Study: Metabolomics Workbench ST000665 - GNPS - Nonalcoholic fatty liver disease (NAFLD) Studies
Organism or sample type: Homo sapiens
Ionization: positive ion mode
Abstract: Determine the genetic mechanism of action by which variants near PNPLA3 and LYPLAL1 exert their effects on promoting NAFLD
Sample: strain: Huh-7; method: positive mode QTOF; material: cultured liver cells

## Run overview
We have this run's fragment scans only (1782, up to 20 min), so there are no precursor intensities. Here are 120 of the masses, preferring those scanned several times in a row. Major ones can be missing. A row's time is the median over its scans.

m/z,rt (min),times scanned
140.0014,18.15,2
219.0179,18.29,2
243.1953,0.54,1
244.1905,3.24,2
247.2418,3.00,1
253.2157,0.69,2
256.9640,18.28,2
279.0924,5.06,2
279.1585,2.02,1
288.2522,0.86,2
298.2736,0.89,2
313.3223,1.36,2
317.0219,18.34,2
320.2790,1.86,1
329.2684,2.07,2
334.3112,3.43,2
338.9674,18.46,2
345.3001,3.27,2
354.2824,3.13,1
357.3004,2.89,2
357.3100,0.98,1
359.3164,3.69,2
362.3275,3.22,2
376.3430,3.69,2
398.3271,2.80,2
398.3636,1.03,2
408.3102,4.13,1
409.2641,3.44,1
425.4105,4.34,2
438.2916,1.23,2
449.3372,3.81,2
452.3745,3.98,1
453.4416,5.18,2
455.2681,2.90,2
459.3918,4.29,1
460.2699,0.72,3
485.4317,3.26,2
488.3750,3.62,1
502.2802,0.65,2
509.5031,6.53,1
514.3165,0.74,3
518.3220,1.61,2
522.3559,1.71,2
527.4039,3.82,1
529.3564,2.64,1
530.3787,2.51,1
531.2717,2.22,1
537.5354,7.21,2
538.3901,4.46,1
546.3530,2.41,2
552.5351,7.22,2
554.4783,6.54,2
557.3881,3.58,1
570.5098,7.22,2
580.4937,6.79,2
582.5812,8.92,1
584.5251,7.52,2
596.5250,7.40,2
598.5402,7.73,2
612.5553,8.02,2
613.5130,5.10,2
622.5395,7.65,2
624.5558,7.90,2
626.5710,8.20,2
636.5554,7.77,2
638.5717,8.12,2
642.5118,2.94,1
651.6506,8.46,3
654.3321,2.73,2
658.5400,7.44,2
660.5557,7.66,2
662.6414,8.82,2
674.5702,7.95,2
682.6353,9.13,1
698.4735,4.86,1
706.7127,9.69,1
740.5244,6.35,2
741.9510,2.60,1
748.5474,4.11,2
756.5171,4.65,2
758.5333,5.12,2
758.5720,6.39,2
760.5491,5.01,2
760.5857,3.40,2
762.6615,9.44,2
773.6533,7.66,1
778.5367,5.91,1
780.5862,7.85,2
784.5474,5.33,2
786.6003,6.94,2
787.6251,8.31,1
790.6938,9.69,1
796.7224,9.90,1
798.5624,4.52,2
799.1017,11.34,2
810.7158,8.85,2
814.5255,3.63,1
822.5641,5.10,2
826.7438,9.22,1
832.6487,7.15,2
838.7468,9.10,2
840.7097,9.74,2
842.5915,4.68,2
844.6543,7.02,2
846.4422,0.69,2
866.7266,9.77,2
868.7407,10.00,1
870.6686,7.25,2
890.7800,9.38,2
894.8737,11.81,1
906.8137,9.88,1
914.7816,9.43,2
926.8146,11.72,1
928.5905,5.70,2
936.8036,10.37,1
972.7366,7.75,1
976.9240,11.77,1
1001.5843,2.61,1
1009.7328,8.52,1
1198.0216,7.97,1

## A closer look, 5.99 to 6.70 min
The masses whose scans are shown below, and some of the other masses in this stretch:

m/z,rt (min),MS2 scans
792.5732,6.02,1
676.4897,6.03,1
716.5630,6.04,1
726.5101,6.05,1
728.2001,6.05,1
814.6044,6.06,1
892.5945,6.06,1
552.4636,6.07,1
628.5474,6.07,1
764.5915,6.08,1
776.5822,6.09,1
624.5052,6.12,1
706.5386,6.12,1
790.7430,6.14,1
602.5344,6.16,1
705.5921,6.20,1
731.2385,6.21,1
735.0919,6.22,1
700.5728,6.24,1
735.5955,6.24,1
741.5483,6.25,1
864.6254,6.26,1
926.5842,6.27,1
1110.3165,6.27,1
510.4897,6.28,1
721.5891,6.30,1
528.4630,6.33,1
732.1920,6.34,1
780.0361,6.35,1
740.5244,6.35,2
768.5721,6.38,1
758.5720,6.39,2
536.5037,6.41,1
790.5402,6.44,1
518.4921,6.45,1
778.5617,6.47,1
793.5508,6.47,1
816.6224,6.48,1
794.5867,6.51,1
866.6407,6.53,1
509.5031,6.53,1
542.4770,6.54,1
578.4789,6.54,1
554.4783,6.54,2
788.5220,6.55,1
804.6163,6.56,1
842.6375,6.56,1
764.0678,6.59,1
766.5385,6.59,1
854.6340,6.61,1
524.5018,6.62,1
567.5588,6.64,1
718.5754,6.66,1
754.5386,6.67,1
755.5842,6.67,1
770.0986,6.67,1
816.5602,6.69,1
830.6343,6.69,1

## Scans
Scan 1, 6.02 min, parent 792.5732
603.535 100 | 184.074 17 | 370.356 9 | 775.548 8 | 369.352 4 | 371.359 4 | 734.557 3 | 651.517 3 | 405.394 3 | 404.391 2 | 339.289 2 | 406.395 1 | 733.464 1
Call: Fragments are those of a phosphatidylglycerol (or its isomer BMP). Mass fits PG 36:2, C42H79O10P, as [M+NH4]+.
Assigned peaks: 369.352 C27H45+; 603.535 C39H71O4+; 775.548 C42H80O10P+ loss of NH3

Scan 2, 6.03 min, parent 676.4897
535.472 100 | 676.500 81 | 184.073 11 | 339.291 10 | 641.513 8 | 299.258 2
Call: Precursor ion composition C36H71NO8P+; no structure assigned.
Assigned peaks: 184.073 C5H15NO4P+; 339.291 C21H39O3+; 535.472 C34H63O4+; 676.500 C36H71NO8P+ precursor

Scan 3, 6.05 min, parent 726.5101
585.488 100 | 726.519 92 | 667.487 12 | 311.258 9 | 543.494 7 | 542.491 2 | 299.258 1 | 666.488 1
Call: PE 35:4, C40H72NO8P, [M+H]+; phosphatidylethanolamine by its class-specific fragments.
Assigned peaks: 311.258 C19H35O3+; 585.488 C38H65O4+

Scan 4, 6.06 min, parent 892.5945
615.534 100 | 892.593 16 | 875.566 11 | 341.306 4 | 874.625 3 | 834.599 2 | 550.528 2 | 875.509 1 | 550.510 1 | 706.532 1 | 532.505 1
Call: Level 3: PI 37:3 | C46H83O13P | [M+NH4]+.
Assigned peaks: 615.534 C40H71O4+; 875.566 C46H84O13P+ loss of NH3; 892.593 C46H87NO13P+ precursor

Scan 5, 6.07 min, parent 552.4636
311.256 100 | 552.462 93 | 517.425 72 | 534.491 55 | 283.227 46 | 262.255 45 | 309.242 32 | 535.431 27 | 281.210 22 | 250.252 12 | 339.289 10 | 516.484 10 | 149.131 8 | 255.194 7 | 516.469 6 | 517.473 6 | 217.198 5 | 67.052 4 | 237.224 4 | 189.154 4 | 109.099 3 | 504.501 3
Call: Level 4: C33H62NO5+.
Assigned peaks: 262.255 C18H32N+; 283.227 C17H31O3+; 309.242 C19H33O3+; 339.289 C21H39O3+; 517.425 C33H57O4+ loss of H2O + NH3; 552.462 C33H62NO5+ precursor

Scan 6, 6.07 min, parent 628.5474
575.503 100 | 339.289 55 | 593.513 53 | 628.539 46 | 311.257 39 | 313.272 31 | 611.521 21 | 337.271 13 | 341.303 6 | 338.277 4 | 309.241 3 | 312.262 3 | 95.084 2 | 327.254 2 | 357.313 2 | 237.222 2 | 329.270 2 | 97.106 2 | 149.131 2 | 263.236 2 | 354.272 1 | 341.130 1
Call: Tentative composition C37H74NO6+.
Assigned peaks: 311.257 C19H35O3+; 339.289 C21H39O3+; 575.503 C37H67O4+ loss of 2 H2O + NH3; 593.513 C37H69O5+ loss of H2O + NH3

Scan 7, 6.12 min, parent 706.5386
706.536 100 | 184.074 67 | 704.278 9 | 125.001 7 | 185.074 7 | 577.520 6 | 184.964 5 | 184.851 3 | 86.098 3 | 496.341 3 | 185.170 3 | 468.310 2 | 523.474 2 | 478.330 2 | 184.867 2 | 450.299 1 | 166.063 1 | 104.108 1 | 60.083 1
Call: Level 3: PC 30:0 | C38H76NO8P | [M+H]+.
Assigned peaks: 125.001 C2H6O4P+; 184.074 C5H15NO4P+; 496.341 C24H51NO7P+; 577.520 C37H69O4+; 706.536 C38H77NO8P+ precursor

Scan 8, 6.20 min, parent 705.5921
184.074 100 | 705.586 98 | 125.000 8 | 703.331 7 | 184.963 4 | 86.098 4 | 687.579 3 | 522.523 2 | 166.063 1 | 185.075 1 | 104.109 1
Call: Lipid: SM 34:0;O2 (C39H81N2O6P, [M+H]+).
Assigned peaks: 125.000 C2H6O4P+; 184.074 C5H15NO4P+; 705.586 C39H82N2O6P+ precursor

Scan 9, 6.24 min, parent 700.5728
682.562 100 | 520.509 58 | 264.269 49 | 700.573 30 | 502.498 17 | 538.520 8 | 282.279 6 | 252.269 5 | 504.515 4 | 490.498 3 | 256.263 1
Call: [M+H]+ of HexCer 18:1;O2/16:0, C40H77NO8 (rule-based lipid annotation).
Assigned peaks: 252.269 C17H34N+; 264.269 C18H34N+; 282.279 C18H36NO+; 502.498 C34H64NO+; 504.515 C34H66NO+; 520.509 C34H66NO2+; 538.520 C34H68NO3+; 682.562 C40H76NO7+ loss of H2O; 700.573 C40H78NO8+ precursor

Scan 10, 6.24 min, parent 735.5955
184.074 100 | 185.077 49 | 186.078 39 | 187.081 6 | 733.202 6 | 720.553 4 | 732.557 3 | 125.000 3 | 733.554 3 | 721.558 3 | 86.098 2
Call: Tentative composition C40H84N2O7P+.
Assigned peaks: 184.074 C5H15NO4P+; 186.078 C8H12NO4+

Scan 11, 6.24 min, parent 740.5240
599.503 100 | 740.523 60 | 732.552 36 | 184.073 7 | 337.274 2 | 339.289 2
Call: Composition C41H75NO8P+; not identified further.
Assigned peaks: 184.073 C5H15NO4P+; 599.503 C39H67O4+; 740.523 C41H75NO8P+ precursor

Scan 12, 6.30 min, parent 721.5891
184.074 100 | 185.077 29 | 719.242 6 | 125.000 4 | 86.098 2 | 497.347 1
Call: Tentatively the lipid SM 34:0;O3 (C39H81N2O7P, [M+H]+). A better scan would help confirm this.
Assigned peaks: 125.000 C2H6O4P+; 184.074 C5H15NO4P+

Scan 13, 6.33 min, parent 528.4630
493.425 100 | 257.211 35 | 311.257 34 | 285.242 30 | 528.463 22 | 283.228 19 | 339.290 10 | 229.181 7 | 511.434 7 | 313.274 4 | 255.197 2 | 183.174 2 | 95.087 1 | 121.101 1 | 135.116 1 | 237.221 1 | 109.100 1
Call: DG 28:1, C31H58O5, [M+NH4]+; diacylglycerol by its class-specific fragments.
Assigned peaks: 229.181 C13H25O3+; 257.211 C15H29O3+; 283.228 C17H31O3+; 285.242 C17H33O3+; 311.257 C19H35O3+; 313.274 C19H37O3+; 339.290 C21H39O3+; 493.425 C31H57O4+ loss of H2O + NH3; 511.434 C31H59O5+ loss of NH3; 528.463 C31H62NO5+ precursor

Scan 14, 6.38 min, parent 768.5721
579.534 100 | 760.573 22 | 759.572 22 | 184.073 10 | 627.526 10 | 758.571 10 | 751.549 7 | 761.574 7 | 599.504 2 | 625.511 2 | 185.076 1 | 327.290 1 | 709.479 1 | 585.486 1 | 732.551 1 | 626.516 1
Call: Lipid: PG 34:0 (C40H79O10P, [M+NH4]+).
Assigned peaks: 579.534 C37H71O4+; 751.549 C40H80O10P+ loss of NH3

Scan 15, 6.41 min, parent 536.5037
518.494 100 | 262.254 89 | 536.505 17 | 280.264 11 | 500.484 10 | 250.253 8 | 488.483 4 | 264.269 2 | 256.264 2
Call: C34H66NO3+; most likely C34H65NO3 as [M+H]+. No structure assigned. Class: Sphingolipids.
Assigned peaks: 250.253 C17H32N+; 262.254 C18H32N+; 280.264 C18H34NO+; 500.484 C34H62NO+ loss of 2 H2O; 518.494 C34H64NO2+ loss of H2O; 536.505 C34H66NO3+ precursor

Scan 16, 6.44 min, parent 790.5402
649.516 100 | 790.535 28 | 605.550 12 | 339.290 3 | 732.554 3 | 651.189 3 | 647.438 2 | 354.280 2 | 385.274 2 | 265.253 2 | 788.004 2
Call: Lipid: PE 40:7 (C45H76NO8P, [M+H]+).
Assigned peaks: 605.550 C39H73O4+; 790.535 C45H77NO8P+ precursor

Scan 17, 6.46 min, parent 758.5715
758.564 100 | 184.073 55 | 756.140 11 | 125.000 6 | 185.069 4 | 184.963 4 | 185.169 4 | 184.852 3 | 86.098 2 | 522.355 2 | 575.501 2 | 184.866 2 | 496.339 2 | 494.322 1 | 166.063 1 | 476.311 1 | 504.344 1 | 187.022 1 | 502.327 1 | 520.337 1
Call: Lipid: PC 34:2 (C42H80NO8P, [M+H]+).
Assigned peaks: 125.000 C2H6O4P+; 184.073 C5H15NO4P+; 522.355 C26H53NO7P+; 758.564 C42H81NO8P+ precursor

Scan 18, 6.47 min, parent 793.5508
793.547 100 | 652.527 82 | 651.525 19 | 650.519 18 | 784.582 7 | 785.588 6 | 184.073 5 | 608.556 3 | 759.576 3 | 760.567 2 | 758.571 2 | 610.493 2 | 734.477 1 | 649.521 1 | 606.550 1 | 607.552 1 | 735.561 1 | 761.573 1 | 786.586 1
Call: Tentative composition C44H78N2O8P+.

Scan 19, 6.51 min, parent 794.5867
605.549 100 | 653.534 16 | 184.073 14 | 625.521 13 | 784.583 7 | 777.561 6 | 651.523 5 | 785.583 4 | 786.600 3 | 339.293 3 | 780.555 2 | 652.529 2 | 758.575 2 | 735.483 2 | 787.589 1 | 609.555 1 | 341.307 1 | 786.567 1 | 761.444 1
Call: phosphatidylglycerol (or its isomer BMP); PG 36:1; C42H81O10P; [M+NH4]+. Sum composition; the individual chains are not resolved.
Assigned peaks: 605.549 C39H73O4+; 651.523 C39H71O7+; 653.534 C39H73O7+; 777.561 C42H82O10P+ loss of NH3

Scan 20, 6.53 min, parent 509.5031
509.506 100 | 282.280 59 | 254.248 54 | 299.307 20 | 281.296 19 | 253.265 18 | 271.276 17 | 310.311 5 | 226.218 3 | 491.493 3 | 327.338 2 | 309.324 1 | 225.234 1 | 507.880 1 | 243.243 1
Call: C32H65N2O2+; most likely C32H64N2O2 as [M+H]+. No structure assigned. Class: Fatty Acyls.
Possible structures for C32H64N2O2 [M+H]+ (probability): N-[2-(tetradecanoylamino)ethyl]hexadecanamide, CCCCCCCCCCCCCCCC(=O)NCCNC(=O)CCCCCCCCCCCCC 50%; other 50%
Assigned peaks: 226.218 C14H28NO+; 253.265 C16H33N2+; 254.248 C16H32NO+; 271.276 C16H35N2O+; 281.296 C18H37N2+; 282.280 C18H36NO+; 299.307 C18H39N2O+; 310.311 C20H40NO+; 491.493 C32H63N2O+ loss of H2O; 509.506 C32H65N2O2+ precursor

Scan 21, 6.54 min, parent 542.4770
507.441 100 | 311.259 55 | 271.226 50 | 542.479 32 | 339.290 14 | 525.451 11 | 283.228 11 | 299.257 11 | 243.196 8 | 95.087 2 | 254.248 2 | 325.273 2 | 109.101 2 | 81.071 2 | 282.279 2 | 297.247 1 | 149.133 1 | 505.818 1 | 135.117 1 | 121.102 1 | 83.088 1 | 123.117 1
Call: diacylglycerol; DG 13:0_16:1; C32H60O5; [M+NH4]+.
Assigned peaks: 243.196 C14H27O3+; 271.226 C16H31O3+; 283.228 C17H31O3+; 311.259 C19H35O3+; 339.290 C21H39O3+; 507.441 C32H59O4+ loss of H2O + NH3; 525.451 C32H61O5+ loss of NH3; 542.479 C32H64NO5+ precursor

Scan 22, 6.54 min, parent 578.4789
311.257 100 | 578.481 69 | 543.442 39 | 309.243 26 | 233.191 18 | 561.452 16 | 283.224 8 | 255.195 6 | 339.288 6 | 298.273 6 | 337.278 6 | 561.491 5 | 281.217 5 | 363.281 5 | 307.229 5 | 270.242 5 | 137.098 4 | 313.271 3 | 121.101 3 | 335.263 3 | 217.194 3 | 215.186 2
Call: [M+NH4]+ of DG 32:4, C35H60O5 (rule-based lipid annotation).
Assigned peaks: 233.191 C16H25O+; 255.195 C15H27O3+; 270.242 C16H32NO2+; 298.273 C18H36NO2+; 307.229 C19H31O3+; 309.243 C19H33O3+; 543.442 C35H59O4+ loss of H2O + NH3; 561.452 C35H61O5+ loss of NH3; 578.481 C35H64NO5+ precursor

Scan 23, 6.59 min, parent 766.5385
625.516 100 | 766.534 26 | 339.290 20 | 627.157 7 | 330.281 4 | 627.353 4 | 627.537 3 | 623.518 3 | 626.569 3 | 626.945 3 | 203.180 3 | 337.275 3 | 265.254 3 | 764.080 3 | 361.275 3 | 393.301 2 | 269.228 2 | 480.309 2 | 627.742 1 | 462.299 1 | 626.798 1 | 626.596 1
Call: Fragments are those of a phosphatidylethanolamine. Mass fits PE 38:5, C43H76NO8P, as [M+H]+.
Assigned peaks: 330.281 C22H36NO+; 339.290 C21H39O3+; 766.534 C43H77NO8P+ precursor

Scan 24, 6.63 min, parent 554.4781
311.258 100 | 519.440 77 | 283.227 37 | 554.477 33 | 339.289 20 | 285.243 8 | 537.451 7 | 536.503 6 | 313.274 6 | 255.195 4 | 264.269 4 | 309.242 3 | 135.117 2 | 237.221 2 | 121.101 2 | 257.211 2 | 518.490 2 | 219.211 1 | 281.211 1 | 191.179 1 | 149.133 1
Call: DG 14:1_16:1, C33H60O5, [M+NH4]+; diacylglycerol by its class-specific fragments.
Assigned peaks: 255.195 C15H27O3+; 283.227 C17H31O3+; 285.243 C17H33O3+; 311.258 C19H35O3+; 313.274 C19H37O3+; 339.289 C21H39O3+; 519.440 C33H59O4+ loss of H2O + NH3; 537.451 C33H61O5+ loss of NH3; 554.477 C33H64NO5+ precursor

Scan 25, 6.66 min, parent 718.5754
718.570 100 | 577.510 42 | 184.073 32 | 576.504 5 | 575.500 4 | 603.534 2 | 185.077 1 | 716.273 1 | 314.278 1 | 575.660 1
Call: Lipid: PC O-32:1 (C40H80NO7P, [M+H]+). Only the total of carbons and double bonds is known.
Assigned peaks: 184.073 C5H15NO4P+; 718.570 C40H81NO7P+ precursor

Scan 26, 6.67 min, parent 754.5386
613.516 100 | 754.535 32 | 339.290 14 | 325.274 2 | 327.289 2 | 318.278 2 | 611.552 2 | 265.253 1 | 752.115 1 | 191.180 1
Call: Lipid: PE 37:4 (C42H76NO8P, [M+H]+). Sum composition; the individual chains are not resolved.
Assigned peaks: 339.290 C21H39O3+; 754.535 C42H77NO8P+ precursor

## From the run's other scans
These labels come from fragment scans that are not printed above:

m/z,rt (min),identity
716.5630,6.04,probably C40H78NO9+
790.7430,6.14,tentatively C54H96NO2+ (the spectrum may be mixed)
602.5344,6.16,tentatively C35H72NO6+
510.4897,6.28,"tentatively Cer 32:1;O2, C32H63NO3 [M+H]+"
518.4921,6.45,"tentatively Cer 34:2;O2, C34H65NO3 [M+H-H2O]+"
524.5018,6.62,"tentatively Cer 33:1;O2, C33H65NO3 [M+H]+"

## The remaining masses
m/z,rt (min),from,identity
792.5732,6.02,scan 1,"PG 36:2 or its isomer BMP, C42H79O10P [M+NH4]+"
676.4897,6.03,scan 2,C36H71NO8P+
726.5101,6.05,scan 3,"PE 35:4, C40H72NO8P [M+H]+"
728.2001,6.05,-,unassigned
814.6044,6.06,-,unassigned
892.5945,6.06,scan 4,"PI 37:3, C46H83O13P [M+NH4]+"
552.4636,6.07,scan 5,C33H62NO5+
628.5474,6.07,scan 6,tentatively C37H74NO6+
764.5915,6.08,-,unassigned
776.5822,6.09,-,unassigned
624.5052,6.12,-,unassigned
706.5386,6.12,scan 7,"PC 30:0, C38H76NO8P [M+H]+"
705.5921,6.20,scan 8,"SM 34:0;O2, C39H81N2O6P [M+H]+"
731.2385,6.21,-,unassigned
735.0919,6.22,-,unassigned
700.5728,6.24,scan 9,"HexCer 18:1;O2/16:0, C40H77NO8 [M+H]+"
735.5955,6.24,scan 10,tentatively C40H84N2O7P+
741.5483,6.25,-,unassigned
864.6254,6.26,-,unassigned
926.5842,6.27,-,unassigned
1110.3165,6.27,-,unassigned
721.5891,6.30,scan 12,"tentatively SM 34:0;O3, C39H81N2O7P [M+H]+"
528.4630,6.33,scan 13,"DG 28:1, C31H58O5 [M+NH4]+"
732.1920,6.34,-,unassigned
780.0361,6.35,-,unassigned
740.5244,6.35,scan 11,C41H75NO8P+
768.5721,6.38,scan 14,"PG 34:0 or its isomer BMP, C40H79O10P [M+NH4]+"
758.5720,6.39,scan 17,"PC 34:2, C42H80NO8P [M+H]+"
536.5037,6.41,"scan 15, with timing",probably [M+H]+ of the molecule that gives 518.4921 (tentatively Cer 34:2;O2)
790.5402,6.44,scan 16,"PE 40:7, C45H76NO8P [M+H]+"
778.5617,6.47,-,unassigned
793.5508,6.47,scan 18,tentatively C44H78N2O8P+
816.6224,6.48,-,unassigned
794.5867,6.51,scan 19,"PG 36:1 or its isomer BMP, C42H81O10P [M+NH4]+"
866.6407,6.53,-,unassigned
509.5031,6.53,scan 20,probably C32H64N2O2 [M+H]+
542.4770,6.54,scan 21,"DG 13:0_16:1, C32H60O5 [M+NH4]+"
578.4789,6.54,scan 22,"DG 32:4, C35H60O5 [M+NH4]+"
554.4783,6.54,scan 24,"DG 14:1_16:1, C33H60O5 [M+NH4]+"
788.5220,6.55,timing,probably [M+Na]+ of the molecule that gives 766.5385 (PE 38:5)
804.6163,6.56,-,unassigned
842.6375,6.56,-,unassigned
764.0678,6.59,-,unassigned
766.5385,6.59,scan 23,"PE 38:5, C43H76NO8P [M+H]+"
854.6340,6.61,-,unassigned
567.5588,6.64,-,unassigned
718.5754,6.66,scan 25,"PC O-32:1, C40H80NO7P [M+H]+"
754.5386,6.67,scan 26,"PE 37:4, C42H76NO8P [M+H]+"
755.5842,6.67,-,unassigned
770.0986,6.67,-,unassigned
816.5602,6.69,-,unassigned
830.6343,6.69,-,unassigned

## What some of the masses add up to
- At 6.45 min, 2 masses probably come from one molecule, tentatively Cer 34:2;O2 (C34H65NO3): 518.4921 [M+H-H2O]+ and 536.5037 [M+H]+.
- At 6.59 min, 2 masses probably come from one molecule, PE 38:5 (C43H76NO8P): 766.5385 [M+H]+ and 788.5220 [M+Na]+.